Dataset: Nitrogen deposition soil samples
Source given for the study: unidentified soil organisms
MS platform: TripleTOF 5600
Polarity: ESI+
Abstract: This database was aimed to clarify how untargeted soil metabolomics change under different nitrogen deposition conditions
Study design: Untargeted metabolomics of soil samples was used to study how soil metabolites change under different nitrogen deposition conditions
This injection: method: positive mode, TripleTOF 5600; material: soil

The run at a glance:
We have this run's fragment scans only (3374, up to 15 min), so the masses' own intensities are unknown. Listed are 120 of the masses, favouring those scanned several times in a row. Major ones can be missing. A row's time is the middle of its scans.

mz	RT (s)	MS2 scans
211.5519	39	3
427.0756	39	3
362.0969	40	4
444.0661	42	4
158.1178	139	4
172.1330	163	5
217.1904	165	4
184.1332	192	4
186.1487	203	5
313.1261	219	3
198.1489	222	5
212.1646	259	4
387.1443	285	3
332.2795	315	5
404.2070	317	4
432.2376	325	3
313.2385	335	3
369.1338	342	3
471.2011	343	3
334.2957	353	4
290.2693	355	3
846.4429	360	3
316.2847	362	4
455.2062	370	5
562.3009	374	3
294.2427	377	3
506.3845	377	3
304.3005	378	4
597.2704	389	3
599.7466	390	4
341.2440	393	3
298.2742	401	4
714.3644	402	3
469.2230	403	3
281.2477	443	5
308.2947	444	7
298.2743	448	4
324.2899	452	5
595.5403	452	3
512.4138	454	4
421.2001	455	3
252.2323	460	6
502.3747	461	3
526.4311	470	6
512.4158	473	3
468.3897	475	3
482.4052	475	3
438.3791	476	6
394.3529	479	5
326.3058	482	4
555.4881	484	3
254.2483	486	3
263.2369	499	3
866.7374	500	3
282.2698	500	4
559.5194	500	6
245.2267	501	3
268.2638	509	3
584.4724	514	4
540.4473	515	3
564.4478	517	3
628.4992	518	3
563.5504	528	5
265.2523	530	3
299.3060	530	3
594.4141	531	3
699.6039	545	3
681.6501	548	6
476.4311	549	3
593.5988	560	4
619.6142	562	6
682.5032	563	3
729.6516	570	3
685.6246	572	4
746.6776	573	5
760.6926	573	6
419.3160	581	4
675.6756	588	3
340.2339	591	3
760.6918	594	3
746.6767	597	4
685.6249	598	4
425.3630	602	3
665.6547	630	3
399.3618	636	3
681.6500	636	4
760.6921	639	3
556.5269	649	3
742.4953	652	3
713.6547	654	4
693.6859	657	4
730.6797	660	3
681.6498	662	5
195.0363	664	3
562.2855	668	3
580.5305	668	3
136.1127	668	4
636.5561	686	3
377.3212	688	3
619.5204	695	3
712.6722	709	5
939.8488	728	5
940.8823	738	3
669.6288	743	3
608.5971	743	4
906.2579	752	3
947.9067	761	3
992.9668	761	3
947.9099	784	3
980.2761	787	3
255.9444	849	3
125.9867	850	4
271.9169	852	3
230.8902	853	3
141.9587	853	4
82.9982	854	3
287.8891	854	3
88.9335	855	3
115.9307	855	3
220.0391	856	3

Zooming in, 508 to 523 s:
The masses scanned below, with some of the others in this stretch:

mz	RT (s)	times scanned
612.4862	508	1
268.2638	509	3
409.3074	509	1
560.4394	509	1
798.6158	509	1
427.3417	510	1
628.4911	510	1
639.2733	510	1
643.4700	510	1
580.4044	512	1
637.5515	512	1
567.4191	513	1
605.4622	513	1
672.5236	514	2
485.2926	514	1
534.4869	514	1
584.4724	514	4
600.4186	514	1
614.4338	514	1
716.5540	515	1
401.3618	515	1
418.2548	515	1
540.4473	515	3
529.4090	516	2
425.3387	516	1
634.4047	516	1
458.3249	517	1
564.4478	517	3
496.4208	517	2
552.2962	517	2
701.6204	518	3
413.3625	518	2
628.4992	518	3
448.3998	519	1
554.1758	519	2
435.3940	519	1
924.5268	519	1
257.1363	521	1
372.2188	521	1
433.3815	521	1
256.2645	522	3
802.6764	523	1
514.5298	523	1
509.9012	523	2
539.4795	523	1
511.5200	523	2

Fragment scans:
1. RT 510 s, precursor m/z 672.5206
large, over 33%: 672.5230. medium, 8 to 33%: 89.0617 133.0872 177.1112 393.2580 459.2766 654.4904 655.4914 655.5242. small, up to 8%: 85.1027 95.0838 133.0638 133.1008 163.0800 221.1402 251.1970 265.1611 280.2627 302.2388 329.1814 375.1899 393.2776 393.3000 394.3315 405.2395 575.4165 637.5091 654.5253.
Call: Ion formula probably C34H74NO11+. A better scan would help confirm this.

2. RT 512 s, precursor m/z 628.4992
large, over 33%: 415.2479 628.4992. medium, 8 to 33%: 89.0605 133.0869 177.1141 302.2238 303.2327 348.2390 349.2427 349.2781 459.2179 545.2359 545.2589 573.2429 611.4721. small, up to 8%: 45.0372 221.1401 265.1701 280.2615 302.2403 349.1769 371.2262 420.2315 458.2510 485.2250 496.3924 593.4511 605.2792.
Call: Ion formula probably C32H70NO10+.

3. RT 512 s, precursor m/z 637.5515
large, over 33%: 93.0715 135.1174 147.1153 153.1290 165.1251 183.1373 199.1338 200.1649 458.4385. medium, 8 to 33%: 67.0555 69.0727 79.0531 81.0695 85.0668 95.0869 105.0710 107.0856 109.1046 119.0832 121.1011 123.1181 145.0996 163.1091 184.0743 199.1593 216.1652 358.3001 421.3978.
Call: Ion formula probably C38H73N2O5+. A better scan would help confirm this.
Fragment ions: 67.0555: C5H7+; 79.0531: C6H7+; 81.0695: C6H9+; 93.0715: C7H9+; 95.0869: C7H11+; 105.0710: C8H9+; 107.0856: C8H11+; 119.0832: C4H11N2O2+; 121.1011: C9H13+; 123.1181: C9H15+; 135.1174: C10H15+; 147.1153: C11H15+; 153.1290: C10H17O+; 163.1091: C6H15N2O3+; 165.1251: C6H17N2O3+; 183.1373: C11H19O2+; 199.1338: C11H19O3+; 200.1649: C11H22NO2+; 458.4385: C31H56NO+ (loss of C7H17NO4)

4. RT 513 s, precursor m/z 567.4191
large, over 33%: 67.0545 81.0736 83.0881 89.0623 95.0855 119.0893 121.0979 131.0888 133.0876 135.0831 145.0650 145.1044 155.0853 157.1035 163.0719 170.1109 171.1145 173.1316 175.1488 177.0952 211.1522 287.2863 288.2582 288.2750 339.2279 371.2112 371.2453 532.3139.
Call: Fragments with one fitting formula: 67.0545 C5H7+.

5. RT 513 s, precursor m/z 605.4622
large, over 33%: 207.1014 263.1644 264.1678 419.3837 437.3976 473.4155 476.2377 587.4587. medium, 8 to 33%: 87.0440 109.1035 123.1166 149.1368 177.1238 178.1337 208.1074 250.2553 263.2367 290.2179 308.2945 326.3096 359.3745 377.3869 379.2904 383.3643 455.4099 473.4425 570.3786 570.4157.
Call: Fragments with one fitting formula: 87.0440 C4H7O2+.

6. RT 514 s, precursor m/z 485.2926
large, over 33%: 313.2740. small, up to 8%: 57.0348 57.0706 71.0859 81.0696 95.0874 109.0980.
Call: A weak lead: LPG 16:0, C22H45O9P, [M+H]+.
Fragment ions: 57.0348: C3H5O+; 313.2740: C19H37O3+ (loss of C3H9O6P)

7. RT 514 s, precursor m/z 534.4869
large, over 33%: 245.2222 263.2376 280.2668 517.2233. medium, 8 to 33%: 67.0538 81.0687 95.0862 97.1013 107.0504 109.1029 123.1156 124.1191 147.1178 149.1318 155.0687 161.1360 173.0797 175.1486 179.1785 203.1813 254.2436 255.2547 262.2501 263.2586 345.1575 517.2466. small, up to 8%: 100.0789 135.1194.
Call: Fragments with one fitting formula: 147.1178 C11H15+, 97.1013 C7H13+, 95.0862 C7H11+.

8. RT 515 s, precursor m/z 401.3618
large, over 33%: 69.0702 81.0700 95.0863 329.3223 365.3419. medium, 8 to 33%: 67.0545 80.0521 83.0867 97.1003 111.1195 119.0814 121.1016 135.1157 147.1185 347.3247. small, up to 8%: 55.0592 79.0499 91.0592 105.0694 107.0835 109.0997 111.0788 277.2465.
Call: C24H49O4+; most likely C24H48O4 as [M+H]+. No structure assigned. Likely class: Fatty Acyls.
Possible structures for C24H48O4 [M+H]+ (probability): 11,14-dihydroxytetracosanoic acid, CCCCCCCCCCC(O)CCC(O)CCCCCCCCCC(=O)O (0.11); 10,13-dihydroxytetracosanoic acid, CCCCCCCCCCCC(O)CCC(O)CCCCCCCCC(=O)O (0.10); 12,15-dihydroxytetracosanoic acid, CCCCCCCCCC(O)CCC(O)CCCCCCCCCCC(=O)O (0.08); 13,16-dihydroxytetracosanoic acid, CCCCCCCCC(O)CCC(O)CCCCCCCCCCCC(=O)O (0.06); 15,16-dihydroxytetracosanoic acid, CCCCCCCCC(O)C(O)CCCCCCCCCCCCCC(=O)O (0.06); something else (0.59)
Fragment ions: 67.0545: C5H7+; 69.0702: C5H9+; 81.0700: C6H9+; 83.0867: C6H11+; 95.0863: C7H11+; 97.1003: C7H13+; 105.0694: C8H9+; 121.1016: C9H13+; 135.1157: C10H15+; 147.1185: C11H15+; 329.3223: C24H41+; 365.3419: C24H45O2+ (loss of 2 H2O)

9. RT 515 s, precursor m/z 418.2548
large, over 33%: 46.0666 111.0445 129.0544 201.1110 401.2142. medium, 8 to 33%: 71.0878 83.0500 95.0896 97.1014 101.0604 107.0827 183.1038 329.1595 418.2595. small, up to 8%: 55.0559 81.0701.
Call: Fragments with one fitting formula: 97.1014 C7H13+, 55.0559 C4H7+, 46.0666 C2H8N+. Tentative formulas, best first: C19H36N3O7+ 0.08.

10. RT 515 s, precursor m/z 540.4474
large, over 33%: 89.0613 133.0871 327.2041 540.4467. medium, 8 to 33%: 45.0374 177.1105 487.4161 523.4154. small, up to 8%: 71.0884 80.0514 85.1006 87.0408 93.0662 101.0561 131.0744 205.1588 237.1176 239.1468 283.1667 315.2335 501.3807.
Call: [M+NH4]+ of C28H58O8; a weak lead is CCCCCCCCCCCCCCOCCOCCOCCOCCOCCOCCOCCO or something close to it. Likely class: Organooxygen compounds.
Fragment ions: 239.1468: C10H23O6+; 327.2041: C14H31O8+; 540.4467: C28H62NO8+ (precursor)

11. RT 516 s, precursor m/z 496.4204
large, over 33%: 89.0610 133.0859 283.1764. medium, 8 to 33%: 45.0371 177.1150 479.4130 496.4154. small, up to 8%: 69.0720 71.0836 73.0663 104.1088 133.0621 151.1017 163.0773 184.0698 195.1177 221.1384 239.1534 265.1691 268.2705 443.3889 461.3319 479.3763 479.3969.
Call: C26H58NO7+; most likely C26H54O7 as [M+NH4]+. No structure assigned.
Fragment ions: 283.1764: C12H27O7+; 496.4154: C26H58NO7+ (precursor)

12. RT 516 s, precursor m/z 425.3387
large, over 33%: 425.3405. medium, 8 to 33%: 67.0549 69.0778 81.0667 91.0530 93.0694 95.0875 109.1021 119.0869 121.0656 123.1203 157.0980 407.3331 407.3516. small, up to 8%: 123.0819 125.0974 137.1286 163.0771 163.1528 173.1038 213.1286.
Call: Ion formula probably C29H45O2+. A better scan would help confirm this.
Possible structures for C29H48O4 [M+H-2H2O]+ (probability): Lexacalcitol, C=C1C(=CC=C2CCCC3(C)C2CCC3C(C)OCCCC(O)(CC)CC)CC(O)CC1O (0.18); something else (0.82)
Fragment ions: 67.0549: C5H7+; 91.0530: C7H7+; 93.0694: C7H9+; 109.1021: C8H13+; 119.0869: C9H11+; 121.0656: C8H9O+; 123.0819: C8H11O+; 125.0974: C8H13O+; 163.0771: C10H11O2+; 213.1286: C15H17O+; 407.3331: C29H43O+ (loss of H2O); 425.3405: C29H45O2+ (precursor)

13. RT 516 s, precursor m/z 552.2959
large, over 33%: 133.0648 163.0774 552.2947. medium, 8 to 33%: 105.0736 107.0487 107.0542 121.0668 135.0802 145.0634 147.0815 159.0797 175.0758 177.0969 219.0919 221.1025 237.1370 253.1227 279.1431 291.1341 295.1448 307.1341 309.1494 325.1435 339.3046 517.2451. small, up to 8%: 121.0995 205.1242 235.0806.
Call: Ion formula probably C32H42NO7+. A better scan would help confirm this.
Fragment ions: 107.0487: C7H7O+; 133.0648: C9H9O+; 135.0802: C9H11O+; 145.0634: C10H9O+; 147.0815: C10H11O+; 159.0797: C11H11O+; 175.0758: C11H11O2+; 205.1242: C13H17O2+; 221.1025: C9H17O6+; 235.0806: C9H15O7+; 253.1227: C17H17O2+; 279.1431: C12H23O7+; 307.1341: C20H19O3+; 309.1494: C20H21O3+; 325.1435: C20H21O4+; 552.2947: C32H42NO7+ (precursor)

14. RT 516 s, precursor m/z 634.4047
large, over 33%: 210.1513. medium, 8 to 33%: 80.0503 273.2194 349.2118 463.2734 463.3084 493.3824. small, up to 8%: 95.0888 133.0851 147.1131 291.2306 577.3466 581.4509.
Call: Fragments with one fitting formula: 80.0503 C5H6N+. Tentative formulas, best first: C30H62NNaO9P+ 0.09.

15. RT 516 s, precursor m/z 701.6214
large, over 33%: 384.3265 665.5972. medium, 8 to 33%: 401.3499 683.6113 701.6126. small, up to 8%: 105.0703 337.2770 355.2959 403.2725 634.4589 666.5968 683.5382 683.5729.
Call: [M+H]+ of C44H80N2O4; a weak lead is CCCCCCC(O)CCCCCCCCCCC(=O)NCc1cccc(CNC(=O)CCCCCCCCCCC(O)CCCCCC)c1 or something close to it. Likely class: Fatty Acyls.
Fragment ions: 355.2959: C20H39N2O3+; 384.3265: C26H42NO+; 665.5972: C44H77N2O2+ (loss of 2 H2O); 683.6113: C44H79N2O3+ (loss of H2O); 701.6126: C44H81N2O4+ (precursor)

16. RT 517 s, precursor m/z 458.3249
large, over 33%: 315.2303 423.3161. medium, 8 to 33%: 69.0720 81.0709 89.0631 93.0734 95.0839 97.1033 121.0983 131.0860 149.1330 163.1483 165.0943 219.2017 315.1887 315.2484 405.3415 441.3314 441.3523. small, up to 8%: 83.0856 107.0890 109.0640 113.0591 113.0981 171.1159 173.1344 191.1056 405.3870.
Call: Composition C28H44NO4+; not identified further. Likely class: Prenol lipids. A better scan would help confirm this.
Fragment ions: 81.0709: C6H9+; 83.0856: C6H11+; 109.0640: C7H9O+; 113.0591: C6H9O2+; 131.0860: C10H11+; 149.1330: C11H17+; 163.1483: C12H19+; 171.1159: C13H15+; 191.1056: C12H15O2+; 315.2303: C21H31O2+ (loss of C7H13NO2)

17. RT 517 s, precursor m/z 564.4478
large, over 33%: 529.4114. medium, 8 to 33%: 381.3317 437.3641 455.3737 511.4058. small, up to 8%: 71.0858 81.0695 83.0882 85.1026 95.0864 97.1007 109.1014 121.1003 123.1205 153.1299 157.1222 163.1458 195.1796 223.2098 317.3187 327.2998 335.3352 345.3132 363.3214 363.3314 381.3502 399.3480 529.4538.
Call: C30H62NO8+; most likely C30H58O8 as [M+NH4]+. No structure assigned. Likely class: Glycerolipids.
Possible structures for C30H58O8 [M+NH4]+ (probability): bis(2,3-dihydroxypropyl) tetracosanedioate, O=C(CCCCCCCCCCCCCCCCCCCCCCC(=O)OCC(O)CO)OCC(O)CO (0.49); O=C(CCCCCCCCCCCCCCCCCCCCCCC(=O)OC(CO)CO)OC(CO)CO (in silico) (0.03); something else (0.48)
Fragment ions: 437.3641: C27H49O4+; 455.3737: C27H51O5+; 529.4114: C30H57O7+ (loss of H2O + NH3)

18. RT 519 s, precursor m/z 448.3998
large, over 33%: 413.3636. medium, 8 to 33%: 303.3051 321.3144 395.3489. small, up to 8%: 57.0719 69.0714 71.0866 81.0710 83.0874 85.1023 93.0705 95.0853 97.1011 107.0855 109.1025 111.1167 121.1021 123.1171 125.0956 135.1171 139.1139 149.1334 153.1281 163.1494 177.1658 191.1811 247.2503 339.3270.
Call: A weak lead: MG 22:0;O, C25H50O5, [M+NH4]+.
Fragment ions: 81.0710: C6H9+; 135.1171: C10H15+; 303.3051: C22H39+; 321.3144: C22H41O+; 339.3270: C22H43O2+; 395.3489: C25H47O3+ (loss of 2 H2O + NH3); 413.3636: C25H49O4+ (loss of H2O + NH3)

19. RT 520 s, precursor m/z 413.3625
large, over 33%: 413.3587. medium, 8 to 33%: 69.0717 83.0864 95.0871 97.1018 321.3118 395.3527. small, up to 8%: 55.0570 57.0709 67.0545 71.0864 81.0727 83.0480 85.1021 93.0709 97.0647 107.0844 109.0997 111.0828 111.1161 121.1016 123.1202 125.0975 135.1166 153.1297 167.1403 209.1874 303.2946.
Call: Appears at about the same time as scan 18, and the two masses fit one molecule, C25H50O5, as [M+NH4]+ there and [M+H-H2O]+ here. That would make the ion C25H49O4+.
Fragment ions: 57.0709: C4H9+; 67.0545: C5H7+; 71.0864: C5H11+; 83.0480: C5H7O+; 83.0864: C6H11+; 85.1021: C6H13+; 93.0709: C7H9+; 95.0871: C7H11+; 97.0647: C6H9O+; 97.1018: C7H13+; 107.0844: C8H11+; 109.0997: C8H13+; 111.1161: C8H15+; 121.1016: C9H13+; 125.0975: C8H13O+; 135.1166: C10H15+; 395.3527: C25H47O3+ (loss of H2O); 413.3587: C25H49O4+ (precursor)

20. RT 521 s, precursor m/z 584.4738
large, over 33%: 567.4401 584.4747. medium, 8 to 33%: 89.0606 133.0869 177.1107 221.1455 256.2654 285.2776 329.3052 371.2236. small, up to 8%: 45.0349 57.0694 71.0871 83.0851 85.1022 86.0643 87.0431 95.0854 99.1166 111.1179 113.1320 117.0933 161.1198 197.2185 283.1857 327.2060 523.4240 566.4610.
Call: Ion formula probably C30H66NO9+. A better scan would help confirm this.

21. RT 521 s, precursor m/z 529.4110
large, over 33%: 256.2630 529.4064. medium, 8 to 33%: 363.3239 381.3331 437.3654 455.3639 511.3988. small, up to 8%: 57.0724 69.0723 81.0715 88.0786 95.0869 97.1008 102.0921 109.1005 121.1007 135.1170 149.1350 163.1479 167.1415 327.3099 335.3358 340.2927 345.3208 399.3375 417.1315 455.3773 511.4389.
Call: Elutes with scan 17, and the two masses fit one molecule, C30H58O8, as [M+NH4]+ there and [M+H-H2O]+ here. So this ion is probably C30H57O7+.

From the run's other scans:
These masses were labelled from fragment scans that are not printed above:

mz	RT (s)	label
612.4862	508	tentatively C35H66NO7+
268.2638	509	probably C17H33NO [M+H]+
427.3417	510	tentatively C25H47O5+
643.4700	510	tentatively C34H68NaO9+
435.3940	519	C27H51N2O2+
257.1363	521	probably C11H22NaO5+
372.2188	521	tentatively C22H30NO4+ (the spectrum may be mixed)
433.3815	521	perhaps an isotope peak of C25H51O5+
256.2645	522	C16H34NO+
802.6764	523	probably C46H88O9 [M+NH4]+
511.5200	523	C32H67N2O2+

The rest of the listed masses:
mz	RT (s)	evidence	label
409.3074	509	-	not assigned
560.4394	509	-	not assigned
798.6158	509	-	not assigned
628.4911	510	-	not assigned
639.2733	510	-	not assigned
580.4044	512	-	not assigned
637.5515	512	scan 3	tentatively C38H73N2O5+
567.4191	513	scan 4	not assigned
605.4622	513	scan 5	not assigned
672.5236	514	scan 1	tentatively C34H74NO11+, in a PEG-type series, so probably a contaminant
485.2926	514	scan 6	tentatively LPG 16:0, C22H45O9P [M+H]+
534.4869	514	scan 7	not assigned
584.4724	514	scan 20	tentatively C30H66NO9+, in a PEG-type series, so probably a contaminant
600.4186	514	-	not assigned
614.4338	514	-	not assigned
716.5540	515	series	likely a PEG-type polymer or detergent, one of a series with steps of C2H4O
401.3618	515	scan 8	probably C24H48O4 [M+H]+
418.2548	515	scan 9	not assigned
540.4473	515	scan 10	tentatively CCCCCCCCCCCCCCOCCOCCOCCOCCOCCOCCOCCO or an isomer, C28H58O8 [M+NH4]+, usually a lab contaminant
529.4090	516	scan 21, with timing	probably [M+H-H2O]+ of the molecule that gives 564.4478 (C30H58O8)
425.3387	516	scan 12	tentatively C29H45O2+
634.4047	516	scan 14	not assigned
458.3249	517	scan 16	probably C28H44NO4+
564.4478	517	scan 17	probably C30H58O8 [M+NH4]+
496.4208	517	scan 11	probably C26H54O7 [M+NH4]+, in a PEG-type series, so probably a contaminant
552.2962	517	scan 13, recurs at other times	tentatively C32H42NO7+ (perhaps background, or a peak's tail)
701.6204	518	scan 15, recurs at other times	tentatively CCCCCCC(O)CCCCCCCCCCC(=O)NCc1cccc(CNC(=O)CCCCCCCCCCC(O)CCCCCC)c1 or an isomer, C44H80N2O4 [M+H]+, usually a lab contaminant (perhaps background, or a peak's tail)
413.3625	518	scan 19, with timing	probably [M+H-H2O]+ of the molecule that gives 448.3998 (tentatively MG 22:0;O)
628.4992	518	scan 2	tentatively C32H70NO10+, in a PEG-type series, so probably a contaminant
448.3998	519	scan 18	tentatively MG 22:0;O, C25H50O5 [M+NH4]+
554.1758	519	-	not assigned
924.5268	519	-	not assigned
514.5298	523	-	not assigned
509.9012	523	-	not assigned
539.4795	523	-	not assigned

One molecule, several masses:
- At 517 s, 2 masses probably come from one molecule, C30H58O8: 564.4478 [M+NH4]+ and 529.4090 [M+H-H2O]+.
- At 519 s, 2 masses probably come from one molecule, tentatively MG 22:0;O (C25H50O5): 448.3998 [M+NH4]+ and 413.3625 [M+H-H2O]+.